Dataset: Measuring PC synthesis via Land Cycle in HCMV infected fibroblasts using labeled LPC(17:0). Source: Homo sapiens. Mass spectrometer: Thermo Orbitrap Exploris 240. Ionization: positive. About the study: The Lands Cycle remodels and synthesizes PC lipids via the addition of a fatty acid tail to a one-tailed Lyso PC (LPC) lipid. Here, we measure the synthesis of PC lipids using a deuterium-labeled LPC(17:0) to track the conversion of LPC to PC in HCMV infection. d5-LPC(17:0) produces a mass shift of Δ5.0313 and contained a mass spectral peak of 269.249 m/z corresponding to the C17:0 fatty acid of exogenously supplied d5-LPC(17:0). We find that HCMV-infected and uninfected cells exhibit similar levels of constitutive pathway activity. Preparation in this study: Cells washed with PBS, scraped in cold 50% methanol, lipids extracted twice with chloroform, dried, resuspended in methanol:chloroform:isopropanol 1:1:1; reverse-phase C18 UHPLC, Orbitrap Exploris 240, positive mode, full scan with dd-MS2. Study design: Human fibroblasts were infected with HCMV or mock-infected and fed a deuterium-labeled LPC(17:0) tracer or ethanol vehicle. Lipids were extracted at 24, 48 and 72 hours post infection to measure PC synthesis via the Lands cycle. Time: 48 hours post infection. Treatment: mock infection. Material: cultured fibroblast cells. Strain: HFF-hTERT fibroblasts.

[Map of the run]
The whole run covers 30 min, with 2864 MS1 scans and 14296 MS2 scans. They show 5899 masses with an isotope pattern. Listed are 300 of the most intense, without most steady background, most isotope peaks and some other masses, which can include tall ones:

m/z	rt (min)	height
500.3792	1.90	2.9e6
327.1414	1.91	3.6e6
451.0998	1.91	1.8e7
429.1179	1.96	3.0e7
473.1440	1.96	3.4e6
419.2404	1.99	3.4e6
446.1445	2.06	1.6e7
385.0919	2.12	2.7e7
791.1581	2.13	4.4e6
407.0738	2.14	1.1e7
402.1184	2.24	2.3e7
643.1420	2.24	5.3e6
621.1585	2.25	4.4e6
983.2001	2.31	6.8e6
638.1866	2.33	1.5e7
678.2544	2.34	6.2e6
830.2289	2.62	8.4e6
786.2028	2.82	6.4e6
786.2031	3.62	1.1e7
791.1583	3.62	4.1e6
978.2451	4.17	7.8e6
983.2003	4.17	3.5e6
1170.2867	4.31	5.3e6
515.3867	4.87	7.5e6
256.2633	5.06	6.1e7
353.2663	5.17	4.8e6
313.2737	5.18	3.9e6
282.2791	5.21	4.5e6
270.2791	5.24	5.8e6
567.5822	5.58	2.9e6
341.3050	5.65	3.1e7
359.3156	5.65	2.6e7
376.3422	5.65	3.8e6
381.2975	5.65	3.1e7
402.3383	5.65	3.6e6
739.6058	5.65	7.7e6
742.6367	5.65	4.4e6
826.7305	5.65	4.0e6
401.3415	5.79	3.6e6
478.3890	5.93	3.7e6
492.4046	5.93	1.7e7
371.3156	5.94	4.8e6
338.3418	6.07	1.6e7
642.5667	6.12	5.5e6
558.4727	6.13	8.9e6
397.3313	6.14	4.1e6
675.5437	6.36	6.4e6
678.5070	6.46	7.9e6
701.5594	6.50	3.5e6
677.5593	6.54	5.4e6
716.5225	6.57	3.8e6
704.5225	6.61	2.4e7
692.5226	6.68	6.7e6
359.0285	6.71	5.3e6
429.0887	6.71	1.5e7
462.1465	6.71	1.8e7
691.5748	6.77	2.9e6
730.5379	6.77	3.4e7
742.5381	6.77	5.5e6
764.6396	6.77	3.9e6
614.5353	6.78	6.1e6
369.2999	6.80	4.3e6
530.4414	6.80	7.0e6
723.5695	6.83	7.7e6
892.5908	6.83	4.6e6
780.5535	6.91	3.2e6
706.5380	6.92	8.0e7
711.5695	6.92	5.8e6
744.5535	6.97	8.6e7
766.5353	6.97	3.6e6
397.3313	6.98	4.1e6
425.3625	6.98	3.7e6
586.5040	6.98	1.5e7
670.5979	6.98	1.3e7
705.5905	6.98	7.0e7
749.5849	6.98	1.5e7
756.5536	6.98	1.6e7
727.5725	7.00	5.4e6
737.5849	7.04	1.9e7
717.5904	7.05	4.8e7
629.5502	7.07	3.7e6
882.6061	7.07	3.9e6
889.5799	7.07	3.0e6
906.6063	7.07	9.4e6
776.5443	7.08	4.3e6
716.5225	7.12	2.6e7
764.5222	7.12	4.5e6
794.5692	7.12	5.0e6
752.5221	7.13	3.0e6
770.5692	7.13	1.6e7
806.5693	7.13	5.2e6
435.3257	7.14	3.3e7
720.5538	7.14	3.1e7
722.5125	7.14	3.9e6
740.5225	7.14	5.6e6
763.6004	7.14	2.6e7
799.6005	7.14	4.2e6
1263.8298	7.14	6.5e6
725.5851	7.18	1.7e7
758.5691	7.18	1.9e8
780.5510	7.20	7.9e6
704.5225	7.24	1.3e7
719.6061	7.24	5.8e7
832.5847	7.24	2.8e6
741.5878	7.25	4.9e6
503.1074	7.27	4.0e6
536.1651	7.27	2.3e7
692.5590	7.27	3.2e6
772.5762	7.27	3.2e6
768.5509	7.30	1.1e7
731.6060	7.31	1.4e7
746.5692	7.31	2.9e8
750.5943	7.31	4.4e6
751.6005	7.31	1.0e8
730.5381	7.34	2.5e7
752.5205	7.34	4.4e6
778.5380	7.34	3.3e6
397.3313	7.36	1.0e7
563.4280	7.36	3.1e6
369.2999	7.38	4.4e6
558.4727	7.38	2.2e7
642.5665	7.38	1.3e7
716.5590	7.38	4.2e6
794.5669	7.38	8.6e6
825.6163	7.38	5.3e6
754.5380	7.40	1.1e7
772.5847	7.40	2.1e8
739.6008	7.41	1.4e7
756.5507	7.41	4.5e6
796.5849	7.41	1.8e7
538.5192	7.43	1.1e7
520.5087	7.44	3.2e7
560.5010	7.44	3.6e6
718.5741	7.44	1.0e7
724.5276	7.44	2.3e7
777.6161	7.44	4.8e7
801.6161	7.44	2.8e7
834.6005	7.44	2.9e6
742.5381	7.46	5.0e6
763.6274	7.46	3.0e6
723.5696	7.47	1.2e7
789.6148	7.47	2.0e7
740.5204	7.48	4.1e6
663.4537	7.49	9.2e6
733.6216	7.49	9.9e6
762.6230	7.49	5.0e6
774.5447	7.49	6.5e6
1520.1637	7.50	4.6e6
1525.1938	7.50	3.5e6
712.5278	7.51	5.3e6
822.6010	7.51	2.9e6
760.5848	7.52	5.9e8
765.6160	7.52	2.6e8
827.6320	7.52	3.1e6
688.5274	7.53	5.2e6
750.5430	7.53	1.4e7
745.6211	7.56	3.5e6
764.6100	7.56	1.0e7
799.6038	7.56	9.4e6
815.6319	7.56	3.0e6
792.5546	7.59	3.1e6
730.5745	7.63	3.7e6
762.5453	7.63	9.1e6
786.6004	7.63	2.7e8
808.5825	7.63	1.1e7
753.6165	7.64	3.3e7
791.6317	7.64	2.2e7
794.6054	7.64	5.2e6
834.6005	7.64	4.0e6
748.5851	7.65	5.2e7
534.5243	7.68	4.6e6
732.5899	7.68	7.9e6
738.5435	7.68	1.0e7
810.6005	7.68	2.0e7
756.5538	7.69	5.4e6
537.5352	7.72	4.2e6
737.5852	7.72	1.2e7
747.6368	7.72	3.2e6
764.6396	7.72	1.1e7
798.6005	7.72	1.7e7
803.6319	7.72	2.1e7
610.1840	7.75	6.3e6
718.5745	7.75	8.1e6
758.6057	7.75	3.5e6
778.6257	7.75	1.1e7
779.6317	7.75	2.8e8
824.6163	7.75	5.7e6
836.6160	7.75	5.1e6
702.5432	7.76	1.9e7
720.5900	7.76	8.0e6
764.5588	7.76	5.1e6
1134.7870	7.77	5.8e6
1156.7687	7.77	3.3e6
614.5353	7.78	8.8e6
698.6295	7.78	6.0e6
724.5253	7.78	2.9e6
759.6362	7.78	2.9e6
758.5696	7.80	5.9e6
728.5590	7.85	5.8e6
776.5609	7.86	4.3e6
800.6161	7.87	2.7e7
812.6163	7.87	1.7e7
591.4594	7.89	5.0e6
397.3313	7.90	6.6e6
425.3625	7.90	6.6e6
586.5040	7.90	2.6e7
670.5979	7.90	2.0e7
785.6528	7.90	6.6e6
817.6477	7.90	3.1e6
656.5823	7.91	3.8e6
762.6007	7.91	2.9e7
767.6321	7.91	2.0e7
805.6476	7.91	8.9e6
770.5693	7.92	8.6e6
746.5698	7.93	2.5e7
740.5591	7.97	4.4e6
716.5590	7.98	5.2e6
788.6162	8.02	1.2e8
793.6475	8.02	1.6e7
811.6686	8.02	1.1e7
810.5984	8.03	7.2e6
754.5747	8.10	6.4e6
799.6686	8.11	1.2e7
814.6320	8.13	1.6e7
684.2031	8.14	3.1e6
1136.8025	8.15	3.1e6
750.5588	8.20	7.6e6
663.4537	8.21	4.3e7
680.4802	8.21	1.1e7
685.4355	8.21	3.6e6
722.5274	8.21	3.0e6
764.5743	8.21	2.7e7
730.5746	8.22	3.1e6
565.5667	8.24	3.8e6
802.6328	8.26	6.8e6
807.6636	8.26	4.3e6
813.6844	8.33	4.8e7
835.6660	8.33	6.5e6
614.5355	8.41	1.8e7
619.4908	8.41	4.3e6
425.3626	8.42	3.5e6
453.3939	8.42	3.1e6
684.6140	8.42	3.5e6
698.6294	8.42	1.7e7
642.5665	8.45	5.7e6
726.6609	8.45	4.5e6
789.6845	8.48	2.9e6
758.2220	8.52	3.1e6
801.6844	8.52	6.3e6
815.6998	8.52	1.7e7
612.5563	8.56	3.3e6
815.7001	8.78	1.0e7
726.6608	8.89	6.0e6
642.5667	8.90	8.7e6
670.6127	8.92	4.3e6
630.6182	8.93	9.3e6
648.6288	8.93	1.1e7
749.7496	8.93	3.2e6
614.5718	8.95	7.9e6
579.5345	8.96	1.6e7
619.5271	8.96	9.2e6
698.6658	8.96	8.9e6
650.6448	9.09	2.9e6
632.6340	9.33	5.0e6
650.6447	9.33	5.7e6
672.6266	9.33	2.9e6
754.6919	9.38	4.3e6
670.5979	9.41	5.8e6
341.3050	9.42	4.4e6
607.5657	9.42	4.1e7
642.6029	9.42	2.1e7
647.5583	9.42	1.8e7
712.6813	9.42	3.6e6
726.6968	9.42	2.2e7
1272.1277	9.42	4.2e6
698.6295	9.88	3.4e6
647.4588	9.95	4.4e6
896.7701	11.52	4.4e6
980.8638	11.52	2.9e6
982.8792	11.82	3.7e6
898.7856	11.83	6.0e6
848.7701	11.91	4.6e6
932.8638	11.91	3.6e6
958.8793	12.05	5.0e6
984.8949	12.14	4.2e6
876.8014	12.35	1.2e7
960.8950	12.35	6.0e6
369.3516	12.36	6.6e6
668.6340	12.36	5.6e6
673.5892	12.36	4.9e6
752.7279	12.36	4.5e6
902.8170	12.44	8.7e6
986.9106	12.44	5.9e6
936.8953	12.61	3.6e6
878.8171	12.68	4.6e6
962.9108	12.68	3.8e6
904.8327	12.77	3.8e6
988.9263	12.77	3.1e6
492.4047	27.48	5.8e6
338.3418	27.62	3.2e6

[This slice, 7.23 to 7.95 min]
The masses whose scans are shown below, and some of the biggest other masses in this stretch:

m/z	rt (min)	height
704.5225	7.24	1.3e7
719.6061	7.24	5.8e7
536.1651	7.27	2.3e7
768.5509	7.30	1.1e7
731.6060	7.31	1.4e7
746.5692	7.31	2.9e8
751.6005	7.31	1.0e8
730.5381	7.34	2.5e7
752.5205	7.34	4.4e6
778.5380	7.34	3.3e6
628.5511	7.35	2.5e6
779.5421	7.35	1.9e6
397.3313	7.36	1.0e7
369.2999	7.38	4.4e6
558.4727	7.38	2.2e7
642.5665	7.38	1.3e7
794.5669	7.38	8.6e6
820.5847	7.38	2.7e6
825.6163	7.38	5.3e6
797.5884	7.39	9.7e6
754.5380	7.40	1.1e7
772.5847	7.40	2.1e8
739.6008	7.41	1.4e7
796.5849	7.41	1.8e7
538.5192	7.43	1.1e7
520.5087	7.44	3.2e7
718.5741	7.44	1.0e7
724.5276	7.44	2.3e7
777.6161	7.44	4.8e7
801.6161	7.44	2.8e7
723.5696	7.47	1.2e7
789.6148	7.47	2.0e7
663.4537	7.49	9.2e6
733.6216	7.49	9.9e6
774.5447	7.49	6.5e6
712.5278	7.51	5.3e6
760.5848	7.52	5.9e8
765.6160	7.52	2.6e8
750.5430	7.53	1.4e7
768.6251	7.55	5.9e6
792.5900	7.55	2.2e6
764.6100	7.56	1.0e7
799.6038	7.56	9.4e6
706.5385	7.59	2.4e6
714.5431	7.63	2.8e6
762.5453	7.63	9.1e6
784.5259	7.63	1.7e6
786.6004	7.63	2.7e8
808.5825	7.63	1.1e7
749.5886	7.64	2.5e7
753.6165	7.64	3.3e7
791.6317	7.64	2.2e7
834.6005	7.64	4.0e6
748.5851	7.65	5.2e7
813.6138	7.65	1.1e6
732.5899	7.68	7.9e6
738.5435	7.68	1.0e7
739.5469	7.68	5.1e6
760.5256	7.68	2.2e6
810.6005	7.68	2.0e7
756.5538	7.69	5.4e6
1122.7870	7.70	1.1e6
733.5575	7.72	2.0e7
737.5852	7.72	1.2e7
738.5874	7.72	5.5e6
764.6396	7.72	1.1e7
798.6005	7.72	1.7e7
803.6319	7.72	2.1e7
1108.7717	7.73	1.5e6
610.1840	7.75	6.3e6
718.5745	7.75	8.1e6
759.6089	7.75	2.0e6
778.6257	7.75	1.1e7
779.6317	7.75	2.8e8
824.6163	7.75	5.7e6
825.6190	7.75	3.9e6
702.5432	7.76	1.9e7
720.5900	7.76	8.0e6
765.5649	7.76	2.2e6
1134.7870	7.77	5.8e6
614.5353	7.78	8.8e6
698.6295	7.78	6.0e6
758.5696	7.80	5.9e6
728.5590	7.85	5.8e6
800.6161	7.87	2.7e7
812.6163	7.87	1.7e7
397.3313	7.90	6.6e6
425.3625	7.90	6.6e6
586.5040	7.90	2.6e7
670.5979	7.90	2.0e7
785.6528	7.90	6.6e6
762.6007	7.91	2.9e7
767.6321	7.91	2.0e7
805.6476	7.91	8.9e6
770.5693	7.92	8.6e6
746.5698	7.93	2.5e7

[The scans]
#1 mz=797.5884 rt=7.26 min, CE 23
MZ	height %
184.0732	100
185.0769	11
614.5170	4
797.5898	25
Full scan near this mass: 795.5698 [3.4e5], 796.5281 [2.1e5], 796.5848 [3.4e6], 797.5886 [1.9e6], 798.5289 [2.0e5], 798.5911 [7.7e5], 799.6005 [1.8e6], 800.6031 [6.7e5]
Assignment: Ion formula probably C45H83NO8P+.

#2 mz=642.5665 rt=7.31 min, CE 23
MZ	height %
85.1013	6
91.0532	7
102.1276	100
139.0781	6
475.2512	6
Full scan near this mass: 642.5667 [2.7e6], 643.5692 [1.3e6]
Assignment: Composition C38H76NO6+; not identified further. (p = 0.97). Likely class: Glycerolipids. This scan alone may not settle the call.
Peak formulas, by exact mass: 85.1013 = C6H13+

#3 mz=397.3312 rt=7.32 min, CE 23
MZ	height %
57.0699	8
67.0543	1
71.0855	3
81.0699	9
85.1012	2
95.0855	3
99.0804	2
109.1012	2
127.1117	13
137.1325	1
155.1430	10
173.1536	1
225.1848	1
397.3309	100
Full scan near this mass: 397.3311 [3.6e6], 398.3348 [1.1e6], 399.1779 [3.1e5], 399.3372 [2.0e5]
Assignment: Composition C24H45O4+; not identified further. (p = 0.99). Likely class: Fatty Acyls. May be an in-source fragment.
Peak formulas, by exact mass: 57.0699 = C4H9+ | 67.0543 = C5H7+ | 71.0855 = C5H11+ | 81.0699 = C6H9+ | 85.1012 = C6H13+ | 95.0855 = C7H11+ | 99.0804 = C6H11O+ | 109.1012 = C8H13+ | 127.1117 = C8H15O+ | 137.1325 = C10H17+ | 155.1430 = C10H19O+ | 173.1536 = C10H21O2+ | 225.1848 = C14H25O2+ | 397.3309 = precursor

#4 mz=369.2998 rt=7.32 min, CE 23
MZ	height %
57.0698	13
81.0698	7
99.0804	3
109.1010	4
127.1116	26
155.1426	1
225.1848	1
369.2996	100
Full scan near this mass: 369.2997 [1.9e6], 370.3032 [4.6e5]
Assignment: Composition C22H41O4+; not identified further. (p = 1.00). Likely class: Fatty Acyls. May be an in-source fragment.
Peak formulas, by exact mass: 57.0698 = C4H9+ | 81.0698 = C6H9+ | 99.0804 = C6H11O+ | 109.1010 = C8H13+ | 127.1116 = C8H15O+ | 155.1426 = C10H19O+ | 225.1848 = C14H25O2+ | 369.2996 = precursor

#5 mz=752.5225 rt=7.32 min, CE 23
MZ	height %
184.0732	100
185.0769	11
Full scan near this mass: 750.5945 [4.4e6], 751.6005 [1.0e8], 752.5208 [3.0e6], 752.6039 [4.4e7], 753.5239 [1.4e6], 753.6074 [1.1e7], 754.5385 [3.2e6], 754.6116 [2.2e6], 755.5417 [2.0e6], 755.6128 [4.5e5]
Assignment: Ion formula probably C40H76NNaO8P+. This ion alone may not settle the call. (p = 0.80) The spectrum may be mixed.

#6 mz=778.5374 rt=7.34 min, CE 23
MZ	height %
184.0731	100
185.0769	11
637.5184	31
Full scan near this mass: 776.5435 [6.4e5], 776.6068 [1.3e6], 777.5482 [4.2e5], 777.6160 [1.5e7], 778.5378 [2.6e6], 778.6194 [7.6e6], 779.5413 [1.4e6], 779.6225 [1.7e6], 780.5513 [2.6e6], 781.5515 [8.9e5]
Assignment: Composition C44H77NO8P+; not identified further. (p = 0.93). Likely class: Glycerophospholipids.
Peak formulas, by exact mass: 184.0731 = C5H15NO4P+ | 637.5184 = C42H69O4+

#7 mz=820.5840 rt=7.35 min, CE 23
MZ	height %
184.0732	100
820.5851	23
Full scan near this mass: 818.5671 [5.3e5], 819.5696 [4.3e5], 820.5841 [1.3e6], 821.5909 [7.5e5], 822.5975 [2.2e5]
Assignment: Ion formula probably C47H83NO8P+. (p = 0.82). Likely class: Glycerophospholipids.
Peak formulas, by exact mass: 184.0732 = C5H15NO4P+ | 820.5851 = precursor

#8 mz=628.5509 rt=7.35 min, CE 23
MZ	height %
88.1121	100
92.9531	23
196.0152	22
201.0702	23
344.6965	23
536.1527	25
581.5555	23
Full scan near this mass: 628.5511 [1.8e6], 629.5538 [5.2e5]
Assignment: Ion formula probably C37H74NO6+. This scan alone may not settle the call.

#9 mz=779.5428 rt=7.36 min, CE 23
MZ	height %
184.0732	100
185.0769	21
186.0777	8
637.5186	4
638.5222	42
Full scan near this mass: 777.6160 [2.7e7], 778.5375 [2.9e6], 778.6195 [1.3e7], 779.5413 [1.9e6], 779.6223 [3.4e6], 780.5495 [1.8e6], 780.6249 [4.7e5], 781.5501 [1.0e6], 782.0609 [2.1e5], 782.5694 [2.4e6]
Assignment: Composition C44H77NO8P+; not identified further. (p = 0.97) Likely class: Glycerophospholipids. The selected precursor is its M+1 isotope peak. The spectrum may be mixed.

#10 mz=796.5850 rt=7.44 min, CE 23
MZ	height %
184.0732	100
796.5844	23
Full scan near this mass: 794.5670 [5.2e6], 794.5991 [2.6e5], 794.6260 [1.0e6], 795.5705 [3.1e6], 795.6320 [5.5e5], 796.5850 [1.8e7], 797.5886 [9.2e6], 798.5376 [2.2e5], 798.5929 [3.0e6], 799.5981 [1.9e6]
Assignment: Ion C45H83NO8P+, likely [M+H]+ of C45H82NO8P; structure open. (p = 0.99). Likely class: Glycerophospholipids.
Peak formulas, by exact mass: 184.0732 = C5H15NO4P+ | 796.5844 = precursor

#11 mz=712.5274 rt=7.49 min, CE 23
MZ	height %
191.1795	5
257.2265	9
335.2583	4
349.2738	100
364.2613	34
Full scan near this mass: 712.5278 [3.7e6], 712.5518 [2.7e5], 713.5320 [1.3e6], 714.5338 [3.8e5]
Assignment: Composition C40H75NO7P+; not identified further. (p = 0.97). Likely class: Glycerophospholipids.
Peak formulas, by exact mass: 191.1795 = C14H23+ | 257.2265 = C19H29+ | 335.2583 = C21H35O3+ | 349.2738 = C22H37O3+ | 364.2613 = C18H39NO4P+

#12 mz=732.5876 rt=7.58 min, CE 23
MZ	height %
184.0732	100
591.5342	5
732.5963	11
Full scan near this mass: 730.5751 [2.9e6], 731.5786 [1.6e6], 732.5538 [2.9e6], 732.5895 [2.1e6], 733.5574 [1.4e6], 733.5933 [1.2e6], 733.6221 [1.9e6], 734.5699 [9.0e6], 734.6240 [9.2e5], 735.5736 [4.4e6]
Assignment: Lipid PC O-33:1 (C41H82NO7P, [M+H]+); chains and positions are not fixed. (p = 0.93).
Peak formulas, by exact mass: 184.0732 = C5H15NO4P+ | 591.5342 = C38H71O4+ | 732.5963 = precursor

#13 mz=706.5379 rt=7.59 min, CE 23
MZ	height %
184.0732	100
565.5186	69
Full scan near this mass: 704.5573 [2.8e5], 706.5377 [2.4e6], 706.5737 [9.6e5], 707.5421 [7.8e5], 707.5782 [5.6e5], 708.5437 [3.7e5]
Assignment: Composition C38H77NO8P+; not identified further. (p = 1.00).
Peak formulas, by exact mass: 184.0732 = C5H15NO4P+ | 565.5186 = C36H69O4+

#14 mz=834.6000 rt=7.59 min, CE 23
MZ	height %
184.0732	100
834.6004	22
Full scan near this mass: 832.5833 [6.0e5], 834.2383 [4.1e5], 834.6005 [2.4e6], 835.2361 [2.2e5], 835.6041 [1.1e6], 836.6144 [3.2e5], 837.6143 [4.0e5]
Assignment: Ion C48H85NO8P+, likely [M+H]+ of C48H84NO8P; structure open. (p = 0.94). Likely class: Glycerophospholipids.
Peak formulas, by exact mass: 184.0732 = C5H15NO4P+ | 834.6004 = precursor

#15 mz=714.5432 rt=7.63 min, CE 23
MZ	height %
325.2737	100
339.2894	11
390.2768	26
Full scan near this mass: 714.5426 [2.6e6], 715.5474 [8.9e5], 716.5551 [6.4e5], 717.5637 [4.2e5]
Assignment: Composition C40H77NO7P+; not identified further. (p = 1.00).
Peak formulas, by exact mass: 325.2737 = C20H37O3+ | 339.2894 = C21H39O3+ | 390.2768 = C20H41NO4P+

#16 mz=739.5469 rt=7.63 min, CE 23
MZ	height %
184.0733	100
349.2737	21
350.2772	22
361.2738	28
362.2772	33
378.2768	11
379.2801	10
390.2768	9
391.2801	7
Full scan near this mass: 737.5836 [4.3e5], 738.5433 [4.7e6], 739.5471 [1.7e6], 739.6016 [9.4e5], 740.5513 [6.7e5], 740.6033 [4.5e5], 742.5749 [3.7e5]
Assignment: Composition C42H77NO7P+; not identified further. (p = 0.98) Likely class: Glycerophospholipids. The selected precursor is its M+1 isotope peak.

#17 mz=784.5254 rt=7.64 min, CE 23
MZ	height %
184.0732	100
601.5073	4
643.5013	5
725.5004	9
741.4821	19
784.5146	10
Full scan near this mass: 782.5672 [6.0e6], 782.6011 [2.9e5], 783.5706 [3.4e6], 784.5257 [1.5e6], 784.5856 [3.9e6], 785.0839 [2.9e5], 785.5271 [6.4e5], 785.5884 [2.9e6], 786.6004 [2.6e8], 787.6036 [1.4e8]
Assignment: Ion formula probably C44H76NNaO7P+. (p = 0.65) The spectrum may be mixed.
Peak formulas, by exact mass: 741.4821 = C42H71NaO7P+ (loss of C2H5N)

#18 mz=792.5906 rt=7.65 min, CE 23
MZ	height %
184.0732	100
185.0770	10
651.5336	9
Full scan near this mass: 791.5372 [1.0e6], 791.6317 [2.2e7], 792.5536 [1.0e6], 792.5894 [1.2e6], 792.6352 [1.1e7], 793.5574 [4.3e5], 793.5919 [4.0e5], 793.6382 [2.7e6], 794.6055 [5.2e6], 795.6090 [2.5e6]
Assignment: Probably PC O-38:6, C46H82NO7P, as [M+H]+. (p = 0.88) The spectrum may be mixed.
Peak formulas, by exact mass: 184.0732 = C5H15NO4P+

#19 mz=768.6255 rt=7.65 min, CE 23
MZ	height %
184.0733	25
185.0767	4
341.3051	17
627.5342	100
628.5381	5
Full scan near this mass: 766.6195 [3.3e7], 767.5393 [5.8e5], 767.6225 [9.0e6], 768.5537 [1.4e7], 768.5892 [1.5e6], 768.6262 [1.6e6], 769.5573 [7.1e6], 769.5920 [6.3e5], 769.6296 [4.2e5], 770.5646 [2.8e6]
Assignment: Ion formula probably C45H87NO6P+. This ion alone may not settle the call. (p = 0.55) The spectrum may be mixed.
Peak formulas, by exact mass: 184.0733 = C5H15NO4P+ | 341.3051 = C21H41O3+

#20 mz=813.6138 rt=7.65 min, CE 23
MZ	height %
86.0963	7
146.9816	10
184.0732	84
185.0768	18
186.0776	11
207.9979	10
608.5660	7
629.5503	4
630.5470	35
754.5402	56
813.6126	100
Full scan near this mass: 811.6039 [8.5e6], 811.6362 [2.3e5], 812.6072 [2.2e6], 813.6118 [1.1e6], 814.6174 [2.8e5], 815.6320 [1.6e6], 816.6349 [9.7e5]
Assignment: Ion formula probably C45H86N2O8P+. This ion alone may not settle the call. (p = 0.74).
Peak formulas, by exact mass: 86.0963 = C5H12N+ | 184.0732 = C5H15NO4P+ | 629.5503 = C41H73O4+ | 630.5470 = C40H72NO4+ | 813.6126 = precursor

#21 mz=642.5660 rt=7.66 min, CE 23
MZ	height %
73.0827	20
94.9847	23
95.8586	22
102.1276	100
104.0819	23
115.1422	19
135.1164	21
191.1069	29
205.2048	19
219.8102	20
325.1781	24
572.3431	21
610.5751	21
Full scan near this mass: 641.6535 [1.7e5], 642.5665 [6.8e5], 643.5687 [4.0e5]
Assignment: Composition C38H76NO6+; not identified further. This scan alone may not settle the call.

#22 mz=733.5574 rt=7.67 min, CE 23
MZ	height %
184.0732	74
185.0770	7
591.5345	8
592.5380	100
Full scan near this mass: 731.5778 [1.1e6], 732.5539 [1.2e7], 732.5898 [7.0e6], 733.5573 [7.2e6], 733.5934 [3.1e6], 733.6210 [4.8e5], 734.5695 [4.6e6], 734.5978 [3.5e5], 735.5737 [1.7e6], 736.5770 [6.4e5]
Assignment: Composition C40H79NO8P+; not identified further. The selected precursor is its M+1 isotope peak.

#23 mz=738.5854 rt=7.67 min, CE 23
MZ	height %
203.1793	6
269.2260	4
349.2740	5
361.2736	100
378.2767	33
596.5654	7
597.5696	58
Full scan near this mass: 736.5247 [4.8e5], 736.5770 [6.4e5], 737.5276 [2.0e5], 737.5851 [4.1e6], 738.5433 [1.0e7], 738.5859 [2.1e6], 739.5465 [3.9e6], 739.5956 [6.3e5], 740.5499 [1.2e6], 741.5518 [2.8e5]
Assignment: Ion formula probably C41H81NNaO8+. This ion alone may not settle the call. (p = 0.52) The spectrum may be mixed.
Peak formulas, by exact mass: 203.1793 = C15H23+ | 269.2260 = C20H29+ | 349.2740 = C22H37O3+ | 361.2736 = C23H37O3+

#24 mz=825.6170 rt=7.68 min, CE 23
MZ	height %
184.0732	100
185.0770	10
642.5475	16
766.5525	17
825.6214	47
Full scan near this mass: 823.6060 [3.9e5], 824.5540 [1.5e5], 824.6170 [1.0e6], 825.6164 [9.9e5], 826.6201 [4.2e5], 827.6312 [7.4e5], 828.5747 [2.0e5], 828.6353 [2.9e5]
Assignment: Ion formula probably C47H87NO8P+.

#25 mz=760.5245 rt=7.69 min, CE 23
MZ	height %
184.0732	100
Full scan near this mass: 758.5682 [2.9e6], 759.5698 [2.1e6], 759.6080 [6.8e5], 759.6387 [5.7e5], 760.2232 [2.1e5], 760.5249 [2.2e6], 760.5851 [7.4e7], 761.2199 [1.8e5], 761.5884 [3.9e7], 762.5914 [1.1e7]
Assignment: Composition C42H76NNaO7P+; not identified further. (p = 0.95) Likely class: Glycerophospholipids. This ion alone may not settle the call.

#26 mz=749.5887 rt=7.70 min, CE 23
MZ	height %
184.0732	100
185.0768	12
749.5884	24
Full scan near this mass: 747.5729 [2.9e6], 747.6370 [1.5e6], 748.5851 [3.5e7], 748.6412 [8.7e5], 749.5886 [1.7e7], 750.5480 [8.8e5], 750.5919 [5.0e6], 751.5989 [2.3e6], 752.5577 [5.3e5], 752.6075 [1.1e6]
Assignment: Probably PC 33:0, C41H82NO8P, as [M+H]+. The selected precursor is its M+1 isotope peak. (p = 0.79)

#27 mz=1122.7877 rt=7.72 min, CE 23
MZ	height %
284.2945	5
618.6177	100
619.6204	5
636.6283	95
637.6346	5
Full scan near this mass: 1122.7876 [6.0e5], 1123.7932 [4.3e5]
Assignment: Tentatively CCCCCCCCC=CCCCCCCCC(=O)NC(COC1OC(CO)C(OC2OC(CO)C(OC3OC(CO)C(O)C(O)C3O)C(O)C2O)C(O)C1O)C(O)CCCCCCCCCCCCCCCCCCCC or a related isomer (C59H111NO18, [M+H]+). (p = 0.52). Likely class: Sphingolipids.
Peak formulas, by exact mass: 284.2945 = C18H38NO+ | 618.6177 = C41H80NO2+ | 636.6283 = C41H82NO3+

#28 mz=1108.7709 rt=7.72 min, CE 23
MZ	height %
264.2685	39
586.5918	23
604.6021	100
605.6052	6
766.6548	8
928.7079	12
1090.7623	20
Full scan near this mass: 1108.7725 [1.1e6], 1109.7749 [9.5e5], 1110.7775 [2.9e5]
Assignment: Composition C58H110NO18+; not identified further. Some main peaks are unassigned, so the spectrum may be mixed.

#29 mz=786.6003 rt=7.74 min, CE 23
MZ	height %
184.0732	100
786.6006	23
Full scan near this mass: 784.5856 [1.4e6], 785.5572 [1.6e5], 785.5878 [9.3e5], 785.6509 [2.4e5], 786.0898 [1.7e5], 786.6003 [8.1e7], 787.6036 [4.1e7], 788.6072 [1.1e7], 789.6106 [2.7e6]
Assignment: Composition C44H85NO8P+; not identified further. (p = 0.97). Likely class: Glycerophospholipids. This scan alone may not settle the call.
Peak formulas, by exact mass: 184.0732 = C5H15NO4P+ | 786.6006 = precursor

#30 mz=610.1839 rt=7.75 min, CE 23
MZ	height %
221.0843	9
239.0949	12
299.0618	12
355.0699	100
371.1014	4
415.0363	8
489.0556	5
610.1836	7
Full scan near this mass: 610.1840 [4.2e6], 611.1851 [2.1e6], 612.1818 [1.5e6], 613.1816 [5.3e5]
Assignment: Reads as siloxane background ion. (p = 0.95)

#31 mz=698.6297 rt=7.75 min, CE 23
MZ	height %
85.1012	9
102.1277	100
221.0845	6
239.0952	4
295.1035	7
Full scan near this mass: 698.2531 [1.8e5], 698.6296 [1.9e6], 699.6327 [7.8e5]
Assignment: Ion formula probably C42H84NO6+. This scan alone may not settle the call. (p = 0.72).
Peak formulas, by exact mass: 85.1012 = C6H13+ | 102.1277 = C6H16N+

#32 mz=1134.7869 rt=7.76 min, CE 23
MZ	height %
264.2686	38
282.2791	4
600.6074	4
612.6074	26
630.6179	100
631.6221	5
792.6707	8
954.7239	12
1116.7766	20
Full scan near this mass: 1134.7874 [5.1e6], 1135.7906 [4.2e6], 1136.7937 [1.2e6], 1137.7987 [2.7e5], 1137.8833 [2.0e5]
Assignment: Ion C60H112NO18+, likely [M+H]+ of C60H111NO18; structure open. (p = 0.94). Likely class: Sphingolipids.
Peak formulas, by exact mass: 264.2686 = C18H34N+ | 282.2791 = C18H36NO+ | 630.6179 = C42H80NO2+ | 792.6707 = C48H90NO7+ | 954.7239 = C54H100NO12+ | 1116.7766 = C60H110NO17+ (loss of H2O)

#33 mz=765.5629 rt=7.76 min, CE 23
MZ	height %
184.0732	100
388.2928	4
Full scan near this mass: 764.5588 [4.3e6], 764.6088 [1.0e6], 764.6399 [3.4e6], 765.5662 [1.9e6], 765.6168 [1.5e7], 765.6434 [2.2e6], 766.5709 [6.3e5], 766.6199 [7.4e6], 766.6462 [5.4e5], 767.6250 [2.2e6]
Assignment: Composition C44H79NO7P+; not identified further. (p = 0.97) Likely class: Glycerophospholipids. The selected precursor is its M+1 isotope peak. The spectrum may be mixed.

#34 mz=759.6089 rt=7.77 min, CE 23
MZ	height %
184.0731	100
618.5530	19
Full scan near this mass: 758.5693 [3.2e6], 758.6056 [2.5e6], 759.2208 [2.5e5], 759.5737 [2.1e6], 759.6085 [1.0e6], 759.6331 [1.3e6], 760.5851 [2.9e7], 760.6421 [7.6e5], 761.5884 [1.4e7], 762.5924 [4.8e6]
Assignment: Ion formula probably C43H85NO7P+. The spectrum may be mixed.

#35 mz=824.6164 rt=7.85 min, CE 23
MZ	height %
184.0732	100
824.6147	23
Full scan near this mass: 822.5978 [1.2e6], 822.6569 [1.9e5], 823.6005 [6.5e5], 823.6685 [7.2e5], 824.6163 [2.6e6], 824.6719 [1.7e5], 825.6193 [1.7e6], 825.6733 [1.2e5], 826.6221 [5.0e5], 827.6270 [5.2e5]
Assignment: Ion C47H87NO8P+, likely [M+H]+ of C47H86NO8P; structure open. (p = 0.89). Likely class: Glycerophospholipids.
Peak formulas, by exact mass: 184.0732 = C5H15NO4P+ | 824.6147 = precursor

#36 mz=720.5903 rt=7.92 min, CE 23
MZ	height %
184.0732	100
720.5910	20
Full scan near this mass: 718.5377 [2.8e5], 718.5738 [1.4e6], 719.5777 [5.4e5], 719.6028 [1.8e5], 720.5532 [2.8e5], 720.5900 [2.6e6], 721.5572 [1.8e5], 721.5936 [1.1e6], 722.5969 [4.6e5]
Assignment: Lipid PC O-32:0 (C40H82NO7P, [M+H]+); chains and positions are not fixed. (p = 0.91).
Peak formulas, by exact mass: 184.0732 = C5H15NO4P+ | 720.5910 = precursor

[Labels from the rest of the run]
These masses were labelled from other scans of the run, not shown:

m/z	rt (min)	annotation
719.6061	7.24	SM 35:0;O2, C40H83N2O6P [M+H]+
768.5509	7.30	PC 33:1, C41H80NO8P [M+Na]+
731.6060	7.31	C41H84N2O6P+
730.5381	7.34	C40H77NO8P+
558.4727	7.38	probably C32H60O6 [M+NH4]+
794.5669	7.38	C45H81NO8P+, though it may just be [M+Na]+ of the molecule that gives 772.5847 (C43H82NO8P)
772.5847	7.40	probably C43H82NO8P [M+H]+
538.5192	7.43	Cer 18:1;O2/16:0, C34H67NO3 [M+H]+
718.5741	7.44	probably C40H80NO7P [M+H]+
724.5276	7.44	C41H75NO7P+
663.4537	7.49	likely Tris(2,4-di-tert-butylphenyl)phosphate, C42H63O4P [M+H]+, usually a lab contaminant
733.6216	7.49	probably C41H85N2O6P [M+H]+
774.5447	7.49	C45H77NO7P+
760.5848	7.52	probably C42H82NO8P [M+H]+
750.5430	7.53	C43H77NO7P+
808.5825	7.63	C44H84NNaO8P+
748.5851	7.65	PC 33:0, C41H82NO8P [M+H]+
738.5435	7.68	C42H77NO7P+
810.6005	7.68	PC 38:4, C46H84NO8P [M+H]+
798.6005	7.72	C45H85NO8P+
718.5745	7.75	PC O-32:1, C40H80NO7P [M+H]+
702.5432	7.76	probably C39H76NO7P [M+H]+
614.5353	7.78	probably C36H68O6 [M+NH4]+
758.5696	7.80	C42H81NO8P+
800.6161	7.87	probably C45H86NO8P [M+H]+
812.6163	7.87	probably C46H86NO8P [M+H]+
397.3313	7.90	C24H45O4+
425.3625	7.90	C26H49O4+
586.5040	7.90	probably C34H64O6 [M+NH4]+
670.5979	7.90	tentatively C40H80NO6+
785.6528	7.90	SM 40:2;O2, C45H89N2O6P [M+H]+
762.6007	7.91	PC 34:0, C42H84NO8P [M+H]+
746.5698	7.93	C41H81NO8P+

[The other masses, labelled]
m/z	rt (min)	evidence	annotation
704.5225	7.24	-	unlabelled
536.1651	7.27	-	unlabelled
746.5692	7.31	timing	probably [M+H]+ of the molecule that gives 768.5509 (PC 33:1)
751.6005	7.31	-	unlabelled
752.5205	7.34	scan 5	tentatively C40H76NNaO8P+ (the spectrum may be mixed)
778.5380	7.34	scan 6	C44H77NO8P+
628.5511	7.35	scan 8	tentatively C37H74NO6+
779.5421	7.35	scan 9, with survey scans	probably an isotope peak of 778.5380
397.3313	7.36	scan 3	C24H45O4+
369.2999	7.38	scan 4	C22H41O4+
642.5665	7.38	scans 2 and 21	probably C38H76NO6+
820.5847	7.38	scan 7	tentatively C47H83NO8P+
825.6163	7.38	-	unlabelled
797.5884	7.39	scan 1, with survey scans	probably an isotope peak of 796.5849
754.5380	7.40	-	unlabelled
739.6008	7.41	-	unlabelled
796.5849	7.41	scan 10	probably C45H82NO8P [M+H]+
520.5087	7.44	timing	probably [M+H-H2O]+ of the molecule that gives 538.5192 (Cer 18:1;O2/16:0)
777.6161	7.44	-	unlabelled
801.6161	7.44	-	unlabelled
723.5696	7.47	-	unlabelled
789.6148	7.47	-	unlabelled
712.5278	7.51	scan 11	C40H75NO7P+
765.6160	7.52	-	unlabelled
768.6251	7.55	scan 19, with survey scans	probably an isotope peak of 765.6160, and not the ion that its scan alone suggests
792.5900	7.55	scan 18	likely PC O-38:6, C46H82NO7P [M+H]+ (the spectrum may be mixed)
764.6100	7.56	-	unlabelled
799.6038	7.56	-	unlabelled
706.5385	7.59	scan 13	C38H77NO8P+
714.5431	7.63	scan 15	C40H77NO7P+
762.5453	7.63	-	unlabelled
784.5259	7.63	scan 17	tentatively C44H76NNaO7P+ (the spectrum may be mixed)
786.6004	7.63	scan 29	probably C44H85NO8P+
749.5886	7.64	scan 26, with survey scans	probably an isotope peak of 748.5851
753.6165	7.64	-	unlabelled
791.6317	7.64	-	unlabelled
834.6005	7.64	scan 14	probably C48H84NO8P [M+H]+
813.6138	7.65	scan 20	tentatively C45H86N2O8P+
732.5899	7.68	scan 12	PC O-33:1, C41H82NO7P [M+H]+
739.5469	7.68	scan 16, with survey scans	probably an isotope peak of 738.5435
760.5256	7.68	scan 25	probably C42H76NNaO7P+
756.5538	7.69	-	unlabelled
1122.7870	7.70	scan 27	tentatively CCCCCCCCC=CCCCCCCCC(=O)NC(COC1OC(CO)C(OC2OC(CO)C(OC3OC(CO)C(O)C(O)C3O)C(O)C2O)C(O)C1O)C(O)CCCCCCCCCCCCCCCCCCCC or an isomer, C59H111NO18 [M+H]+
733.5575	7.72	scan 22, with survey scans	probably an isotope peak of 732.5540
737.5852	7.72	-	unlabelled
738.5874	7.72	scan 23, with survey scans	probably an isotope peak of 737.5852, and not the ion that its scan alone suggests
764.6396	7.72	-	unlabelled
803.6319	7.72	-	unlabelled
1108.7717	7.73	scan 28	probably C58H110NO18+ (the spectrum may be mixed)
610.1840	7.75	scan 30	probably a siloxane background ion
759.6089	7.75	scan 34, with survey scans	probably an isotope peak of 758.6057
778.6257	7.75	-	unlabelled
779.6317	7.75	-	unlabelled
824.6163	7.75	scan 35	probably C47H86NO8P [M+H]+
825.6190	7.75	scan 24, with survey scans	probably an isotope peak of 824.6163
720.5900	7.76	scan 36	PC O-32:0, C40H82NO7P [M+H]+
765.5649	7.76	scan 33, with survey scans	probably an isotope peak of 764.5588
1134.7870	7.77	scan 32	probably C60H111NO18 [M+H]+
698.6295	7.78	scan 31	tentatively C42H84NO6+
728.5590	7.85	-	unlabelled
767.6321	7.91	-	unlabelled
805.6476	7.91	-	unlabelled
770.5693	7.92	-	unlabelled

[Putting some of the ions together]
- At 7.30 min, 2 masses probably come from one molecule, PC 33:1 (C41H80NO8P): 768.5509 [M+Na]+ and 746.5692 [M+H]+.
- At 7.43 min, 2 masses probably come from one molecule, Cer 18:1;O2/16:0 (C34H67NO3): 538.5192 [M+H]+ and 520.5087 [M+H-H2O]+.